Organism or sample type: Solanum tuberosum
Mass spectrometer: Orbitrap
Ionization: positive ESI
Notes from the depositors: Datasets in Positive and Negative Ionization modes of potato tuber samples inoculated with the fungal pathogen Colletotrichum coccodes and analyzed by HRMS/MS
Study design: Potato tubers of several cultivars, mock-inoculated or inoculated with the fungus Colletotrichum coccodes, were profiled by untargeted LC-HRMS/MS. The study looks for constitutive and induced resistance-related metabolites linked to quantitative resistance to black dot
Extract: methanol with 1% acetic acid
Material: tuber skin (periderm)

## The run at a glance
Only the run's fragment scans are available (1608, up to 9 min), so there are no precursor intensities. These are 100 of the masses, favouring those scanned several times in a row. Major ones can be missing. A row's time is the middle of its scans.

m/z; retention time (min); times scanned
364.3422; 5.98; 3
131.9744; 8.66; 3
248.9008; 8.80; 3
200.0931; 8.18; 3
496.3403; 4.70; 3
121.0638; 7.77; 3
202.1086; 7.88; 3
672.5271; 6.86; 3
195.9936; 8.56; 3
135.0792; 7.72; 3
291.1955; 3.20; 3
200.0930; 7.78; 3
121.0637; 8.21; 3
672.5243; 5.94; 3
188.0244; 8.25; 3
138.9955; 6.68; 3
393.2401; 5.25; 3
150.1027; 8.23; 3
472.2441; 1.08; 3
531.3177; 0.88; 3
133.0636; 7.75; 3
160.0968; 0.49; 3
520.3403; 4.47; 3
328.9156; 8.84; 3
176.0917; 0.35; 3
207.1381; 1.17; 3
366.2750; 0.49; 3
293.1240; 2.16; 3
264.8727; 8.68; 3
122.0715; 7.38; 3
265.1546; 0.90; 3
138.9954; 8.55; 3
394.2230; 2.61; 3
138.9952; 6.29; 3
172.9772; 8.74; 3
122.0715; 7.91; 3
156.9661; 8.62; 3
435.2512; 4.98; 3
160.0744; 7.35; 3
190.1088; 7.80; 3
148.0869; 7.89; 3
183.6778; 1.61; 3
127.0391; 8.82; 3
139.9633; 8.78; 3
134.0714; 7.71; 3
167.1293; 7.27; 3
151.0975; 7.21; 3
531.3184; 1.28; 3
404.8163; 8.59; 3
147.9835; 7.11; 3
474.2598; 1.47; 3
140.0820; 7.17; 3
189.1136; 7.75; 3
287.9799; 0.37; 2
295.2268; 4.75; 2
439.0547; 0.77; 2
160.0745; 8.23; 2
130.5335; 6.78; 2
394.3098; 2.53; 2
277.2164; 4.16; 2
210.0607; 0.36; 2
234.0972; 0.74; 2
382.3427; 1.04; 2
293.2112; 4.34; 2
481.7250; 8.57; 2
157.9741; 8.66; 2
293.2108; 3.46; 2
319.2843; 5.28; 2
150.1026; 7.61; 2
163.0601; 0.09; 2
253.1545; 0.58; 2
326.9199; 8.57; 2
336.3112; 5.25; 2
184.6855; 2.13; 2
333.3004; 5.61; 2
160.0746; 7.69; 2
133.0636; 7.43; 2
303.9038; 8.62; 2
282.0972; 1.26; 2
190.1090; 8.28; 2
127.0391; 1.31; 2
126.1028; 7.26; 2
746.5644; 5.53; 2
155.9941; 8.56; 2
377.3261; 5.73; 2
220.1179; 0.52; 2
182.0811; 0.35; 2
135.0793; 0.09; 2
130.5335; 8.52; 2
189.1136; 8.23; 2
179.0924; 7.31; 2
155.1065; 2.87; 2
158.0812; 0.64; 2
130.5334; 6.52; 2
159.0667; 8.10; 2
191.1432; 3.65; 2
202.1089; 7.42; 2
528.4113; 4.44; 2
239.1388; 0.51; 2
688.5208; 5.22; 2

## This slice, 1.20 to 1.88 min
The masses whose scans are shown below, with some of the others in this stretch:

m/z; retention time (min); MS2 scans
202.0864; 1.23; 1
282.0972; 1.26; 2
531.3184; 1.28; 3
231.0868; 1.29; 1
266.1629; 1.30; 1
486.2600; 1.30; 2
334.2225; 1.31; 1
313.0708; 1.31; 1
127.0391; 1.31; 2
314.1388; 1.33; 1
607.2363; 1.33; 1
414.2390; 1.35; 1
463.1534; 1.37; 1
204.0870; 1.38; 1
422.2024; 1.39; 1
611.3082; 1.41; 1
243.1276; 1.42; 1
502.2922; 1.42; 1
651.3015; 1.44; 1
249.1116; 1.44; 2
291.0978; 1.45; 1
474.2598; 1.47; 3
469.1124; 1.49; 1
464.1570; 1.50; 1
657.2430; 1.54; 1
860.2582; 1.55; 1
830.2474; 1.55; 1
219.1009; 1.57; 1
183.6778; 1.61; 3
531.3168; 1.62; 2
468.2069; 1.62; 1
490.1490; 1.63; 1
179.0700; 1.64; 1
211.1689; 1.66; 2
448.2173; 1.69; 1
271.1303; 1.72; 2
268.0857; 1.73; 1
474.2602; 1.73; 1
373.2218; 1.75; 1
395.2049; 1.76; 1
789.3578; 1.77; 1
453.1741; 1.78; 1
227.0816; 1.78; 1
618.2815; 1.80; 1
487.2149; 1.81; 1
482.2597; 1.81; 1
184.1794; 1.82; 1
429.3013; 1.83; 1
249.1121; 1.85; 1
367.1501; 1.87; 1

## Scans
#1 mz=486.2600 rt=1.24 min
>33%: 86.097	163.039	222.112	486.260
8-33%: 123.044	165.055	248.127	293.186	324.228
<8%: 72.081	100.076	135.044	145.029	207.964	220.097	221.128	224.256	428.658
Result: Ion C26H36N3O6+, likely [M+H]+ of C26H35N3O6; structure open.
Structure candidates for C26H35N3O6 [M+H]+, most likely first:
  CNCCCCN(CCCNC(=O)CCc1ccc(O)c(O)c1)C(=O)C=Cc1ccc(O)c(O)c1 (in silico), p=10%
  O=C(C=Cc1ccc(O)c(O)c1)NCCCNCCCCCNC(=O)CCc1ccc(O)c(O)c1 (in silico), p=5%
  CN(CCCCNCCCNC(=O)CCc1ccc(O)c(O)c1)C(=O)C=Cc1ccc(O)c(O)c1 (in silico), p=4%
  none of these, p=81%

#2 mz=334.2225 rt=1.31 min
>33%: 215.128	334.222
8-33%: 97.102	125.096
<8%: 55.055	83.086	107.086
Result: Assigned product ions: 215.128 C11H19O4+, 125.096 C8H13O+, 97.102 C7H13+, 83.086 C6H11+. Precursor ion composition C16H32NO6+; no structure assigned.

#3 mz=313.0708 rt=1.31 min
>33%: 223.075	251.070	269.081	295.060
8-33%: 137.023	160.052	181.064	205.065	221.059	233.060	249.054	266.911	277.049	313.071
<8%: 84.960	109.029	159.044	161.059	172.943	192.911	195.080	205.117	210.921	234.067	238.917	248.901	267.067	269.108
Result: Tentative: 4-(3,4-dihydroxyphenyl)-6,7-dihydroxynaphthalene-2-carboxylic acid (C17H12O6, [M+H]+), O=C(O)c1cc(-c2ccc(O)c(O)c2)c2cc(O)c(O)cc2c1, or a close isomer. Belongs to Naphthalenes.

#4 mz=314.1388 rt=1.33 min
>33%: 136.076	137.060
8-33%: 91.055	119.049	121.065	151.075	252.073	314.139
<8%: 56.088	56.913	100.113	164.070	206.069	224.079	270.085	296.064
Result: Composition C18H20NO4+; not identified further.

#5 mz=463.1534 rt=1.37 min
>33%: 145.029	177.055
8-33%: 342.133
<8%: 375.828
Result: Ion C22H27N2O7S+, likely [M+H]+ of C22H26N2O7S; structure open. Likely class: Carboxylic acids and derivatives.
Structure candidates for C22H26N2O7S [M+H]+, most likely first:
  COc1cc(C=CC(=O)NCC(SCC(N)C(=O)O)c2ccc(O)c(OC)c2)ccc1O (in silico), p=14%
  none of these, p=86%

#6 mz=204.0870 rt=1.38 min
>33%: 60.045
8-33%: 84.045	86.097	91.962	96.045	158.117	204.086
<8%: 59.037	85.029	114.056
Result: Fragment formulas: 96.045 C5H6NO+, 86.097 C5H12N+, 60.045 C2H6NO+. Composition C8H14NO5+; not identified further.
Structure candidates for C8H15NO6 [M+H-H2O]+, most likely first:
  N-Acetyl-glucopyranosylamine, CC(=O)NC1OC(CO)C(O)C(O)C1O, p=13%
  none of these, p=87%

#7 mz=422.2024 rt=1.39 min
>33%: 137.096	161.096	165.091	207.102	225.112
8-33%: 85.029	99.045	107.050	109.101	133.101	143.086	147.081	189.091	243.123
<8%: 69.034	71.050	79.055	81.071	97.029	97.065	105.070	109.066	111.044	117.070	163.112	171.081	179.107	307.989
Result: Peaks explained: 225.112 C12H17O4+, 207.102 C12H15O3+, 189.091 C12H13O2+, 165.091 C10H13O2+, 161.096 C11H13O+, 137.096 C9H13O+. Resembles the [M+NH4]+ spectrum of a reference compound (CC1=C(COC2OC(CO)C(O)C(O)C2O)C(C(CO)C(=O)O)CC1, m/z 380.1915); the precursor differs by +C2H2O. So [M+NH4]+ of C18H28O10. The formula is firmer than the structure.

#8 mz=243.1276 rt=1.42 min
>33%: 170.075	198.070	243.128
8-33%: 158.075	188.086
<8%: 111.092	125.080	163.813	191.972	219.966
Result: Ion C10H19N4OS+, likely [M+H]+ of C10H18N4OS; structure open.
Structure candidates for C10H18N4OS [M+H]+, most likely first:
  CCNC(=O)CSc1n[nH]c(C(C)(C)C)n1, p=31%
  CN(C)C(=O)CSc1n[nH]c(C(C)(C)C)n1, p=25%
  none of these, p=44%

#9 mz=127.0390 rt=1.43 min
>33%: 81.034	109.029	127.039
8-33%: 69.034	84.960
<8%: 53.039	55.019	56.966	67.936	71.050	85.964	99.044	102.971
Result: Composition C6H7O3+; not identified further.

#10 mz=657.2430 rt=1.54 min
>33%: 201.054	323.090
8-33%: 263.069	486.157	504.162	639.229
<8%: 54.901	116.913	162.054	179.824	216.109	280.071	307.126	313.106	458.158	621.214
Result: Ion C33H34FN8O4S+; neutral C33H33FN8O4S, RDBE 21; structure open.

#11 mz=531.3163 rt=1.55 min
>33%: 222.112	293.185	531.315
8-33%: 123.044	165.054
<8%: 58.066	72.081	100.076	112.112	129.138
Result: [M+H]+ of Kukoamine A (C28H42N4O6); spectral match. O=C(CCc1ccc(O)c(O)c1)NCCCNCCCCNCCCNC(=O)CCc1ccc(O)c(O)c1 Alternative with the same formula: Kukoamine B (NCCCN(CCCCNCCCNC(=O)CCc1ccc(O)c(O)c1)C(=O)CCc1ccc(O)c(O)c1). (Phenols)

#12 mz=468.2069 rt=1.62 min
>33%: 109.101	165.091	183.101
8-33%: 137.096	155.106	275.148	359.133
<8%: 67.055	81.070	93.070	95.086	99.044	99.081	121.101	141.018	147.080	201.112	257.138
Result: Ion C19H34NO12+, likely [M+NH4]+ of C19H30O12; structure open.

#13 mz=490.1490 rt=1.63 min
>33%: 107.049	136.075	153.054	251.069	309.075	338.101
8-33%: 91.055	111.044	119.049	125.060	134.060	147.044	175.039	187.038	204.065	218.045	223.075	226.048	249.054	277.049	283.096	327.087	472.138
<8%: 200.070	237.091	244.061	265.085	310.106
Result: Composition C27H24NO8+; not identified further.

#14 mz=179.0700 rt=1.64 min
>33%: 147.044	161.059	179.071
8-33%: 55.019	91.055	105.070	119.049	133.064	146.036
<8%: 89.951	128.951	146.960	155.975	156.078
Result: The precursor loses H2O (water) to 161.059, CH4O (methanol) to 147.044. Diagnostic: 147.044 coumaroyl acylium. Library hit: Coniferyl aldehyde; C10H10O3; [M+H]+; COc1cc(C=CC=O)ccc1O. Compound class: Benzenoids > Phenols.

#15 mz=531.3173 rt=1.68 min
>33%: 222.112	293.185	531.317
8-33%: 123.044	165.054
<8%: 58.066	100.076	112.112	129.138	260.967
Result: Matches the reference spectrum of Kukoamine A. Formula C28H42N4O6, ion [M+H]+, structure O=C(CCc1ccc(O)c(O)c1)NCCCNCCCCNCCCNC(=O)CCc1ccc(O)c(O)c1. Alternative with the same formula: Kukoamine B (NCCCN(CCCCNCCCNC(=O)CCc1ccc(O)c(O)c1)C(=O)CCc1ccc(O)c(O)c1). Belongs to Benzenoids / Phenols.

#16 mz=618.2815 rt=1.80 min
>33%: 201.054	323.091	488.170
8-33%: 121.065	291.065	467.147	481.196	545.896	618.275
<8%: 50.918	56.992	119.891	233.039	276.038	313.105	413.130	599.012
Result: Ion C34H40N3O8+, likely [M+H]+ of C34H39N3O8; structure open.

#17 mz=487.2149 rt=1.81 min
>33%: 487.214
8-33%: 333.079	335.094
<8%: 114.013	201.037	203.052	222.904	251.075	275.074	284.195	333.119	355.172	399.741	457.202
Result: [M+Na]+ of C21H36O11; a weak lead is C=CC(C)(CCC=C(C)CO)OC1OC(COC2OCC(O)C(O)C2O)C(O)C(O)C1O or something close to it. Likely class: Fatty Acyls.
Structure candidates for C21H36O11 [M+Na]+, most likely first:
  C=CC(C)(CCC=C(C)CO)OC1OC(COC2OCC(O)C(O)C2O)C(O)C(O)C1O, p=17%
  none of these, p=83%

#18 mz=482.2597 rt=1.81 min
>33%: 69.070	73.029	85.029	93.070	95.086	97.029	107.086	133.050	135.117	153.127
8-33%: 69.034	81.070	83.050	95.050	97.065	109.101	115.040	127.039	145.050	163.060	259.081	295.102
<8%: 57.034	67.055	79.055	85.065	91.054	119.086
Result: Appears at about the same time as scan 17, and the two masses fit one molecule, C21H36O11, as [M+Na]+ there and [M+NH4]+ here. That would make the ion C21H40NO11+.

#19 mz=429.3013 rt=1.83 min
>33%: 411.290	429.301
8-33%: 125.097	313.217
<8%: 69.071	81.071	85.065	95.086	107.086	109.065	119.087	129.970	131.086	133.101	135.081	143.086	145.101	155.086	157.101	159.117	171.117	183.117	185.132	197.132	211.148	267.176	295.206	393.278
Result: Assigned product ions: 411.290 C27H39O3+, 313.217 C21H29O2+, 157.101 C12H13+, 125.097 C8H13O+. Composition C27H41O4+; not identified further.

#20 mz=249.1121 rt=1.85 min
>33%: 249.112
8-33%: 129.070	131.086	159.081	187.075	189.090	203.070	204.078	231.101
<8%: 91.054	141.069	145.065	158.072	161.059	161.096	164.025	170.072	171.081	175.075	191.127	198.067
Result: Fragments: 231.101 C14H15O3+, 187.075 C12H11O2+, 159.081 C11H11O+, 131.086 C10H11+. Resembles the [M+H-H2O]+ spectrum of 1-[3-hydroxy-2-(2-hydroxypropan-2-yl)-2,3-dihydro-1-benzofuran-5-yl]ethanone (CC(=O)c1ccc2c(c1)C(O)C(C(C)(C)O)O2, m/z 219.1016); the precursor differs by +CH2O. That gives C14H17O4+. The link is tentative.

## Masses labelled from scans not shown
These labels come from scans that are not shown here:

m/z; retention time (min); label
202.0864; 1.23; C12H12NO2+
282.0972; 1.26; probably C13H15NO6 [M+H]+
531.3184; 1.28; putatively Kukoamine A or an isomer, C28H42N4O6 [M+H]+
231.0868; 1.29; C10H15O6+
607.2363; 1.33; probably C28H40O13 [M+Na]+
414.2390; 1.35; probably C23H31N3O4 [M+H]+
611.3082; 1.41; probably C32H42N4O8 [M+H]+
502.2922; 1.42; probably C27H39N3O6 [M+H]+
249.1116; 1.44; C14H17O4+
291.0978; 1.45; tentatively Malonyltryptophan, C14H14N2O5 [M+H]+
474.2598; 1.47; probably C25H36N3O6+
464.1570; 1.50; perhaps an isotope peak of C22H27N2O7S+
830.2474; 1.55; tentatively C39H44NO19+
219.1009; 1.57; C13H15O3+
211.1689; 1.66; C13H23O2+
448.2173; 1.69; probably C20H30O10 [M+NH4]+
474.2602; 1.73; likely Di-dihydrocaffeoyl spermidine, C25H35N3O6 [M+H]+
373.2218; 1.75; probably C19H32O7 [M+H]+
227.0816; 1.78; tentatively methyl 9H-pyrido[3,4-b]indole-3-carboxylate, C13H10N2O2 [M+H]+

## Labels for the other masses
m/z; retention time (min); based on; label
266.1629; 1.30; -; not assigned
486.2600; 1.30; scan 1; probably C26H35N3O6 [M+H]+
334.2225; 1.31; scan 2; C16H32NO6+
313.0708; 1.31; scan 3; tentatively 4-(3,4-dihydroxyphenyl)-6,7-dihydroxynaphthalene-2-carboxylic acid or an isomer, C17H12O6 [M+H]+
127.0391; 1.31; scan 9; C6H7O3+
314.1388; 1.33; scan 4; C18H20NO4+
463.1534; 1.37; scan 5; probably C22H26N2O7S [M+H]+
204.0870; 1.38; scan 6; C8H14NO5+
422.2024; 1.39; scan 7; probably C18H28O10 [M+NH4]+
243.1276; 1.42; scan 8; probably C10H18N4OS [M+H]+
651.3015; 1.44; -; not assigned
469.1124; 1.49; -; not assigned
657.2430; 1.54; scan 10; C33H34FN8O4S+
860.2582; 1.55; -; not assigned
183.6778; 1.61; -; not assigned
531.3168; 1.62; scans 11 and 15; putatively Kukoamine A or an isomer, C28H42N4O6 [M+H]+
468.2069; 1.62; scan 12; probably C19H30O12 [M+NH4]+
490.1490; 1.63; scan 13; C27H24NO8+
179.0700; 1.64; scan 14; putatively Coniferyl aldehyde, C10H10O3 [M+H]+
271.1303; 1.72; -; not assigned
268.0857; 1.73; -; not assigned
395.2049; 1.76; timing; probably [M+Na]+ of the molecule that gives 373.2218 (C19H32O7)
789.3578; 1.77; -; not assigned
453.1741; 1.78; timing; probably [M+Na]+ of the molecule that gives 448.2173 (C20H30O10)
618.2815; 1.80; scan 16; probably C34H39N3O8 [M+H]+
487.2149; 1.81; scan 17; tentatively C=CC(C)(CCC=C(C)CO)OC1OC(COC2OCC(O)C(O)C2O)C(O)C(O)C1O or an isomer, C21H36O11 [M+Na]+
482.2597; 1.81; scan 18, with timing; probably [M+NH4]+ of the molecule that gives 487.2149 (C21H36O11)
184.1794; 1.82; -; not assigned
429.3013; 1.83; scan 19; C27H41O4+
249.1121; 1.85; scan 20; C14H17O4+
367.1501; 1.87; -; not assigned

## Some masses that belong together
- At 1.69 min, 2 masses probably come from one molecule, C20H30O10: 448.2173 [M+NH4]+ and 453.1741 [M+Na]+.
- At 1.75 min, 2 masses probably come from one molecule, C19H32O7: 373.2218 [M+H]+ and 395.2049 [M+Na]+.
- At 1.81 min, 2 masses probably come from one molecule, tentatively C=CC(C)(CCC=C(C)CO)OC1OC(COC2OCC(O)C(O)C2O)C(O)C(O)C1O or an isomer (C21H36O11): 487.2149 [M+Na]+ and 482.2597 [M+NH4]+.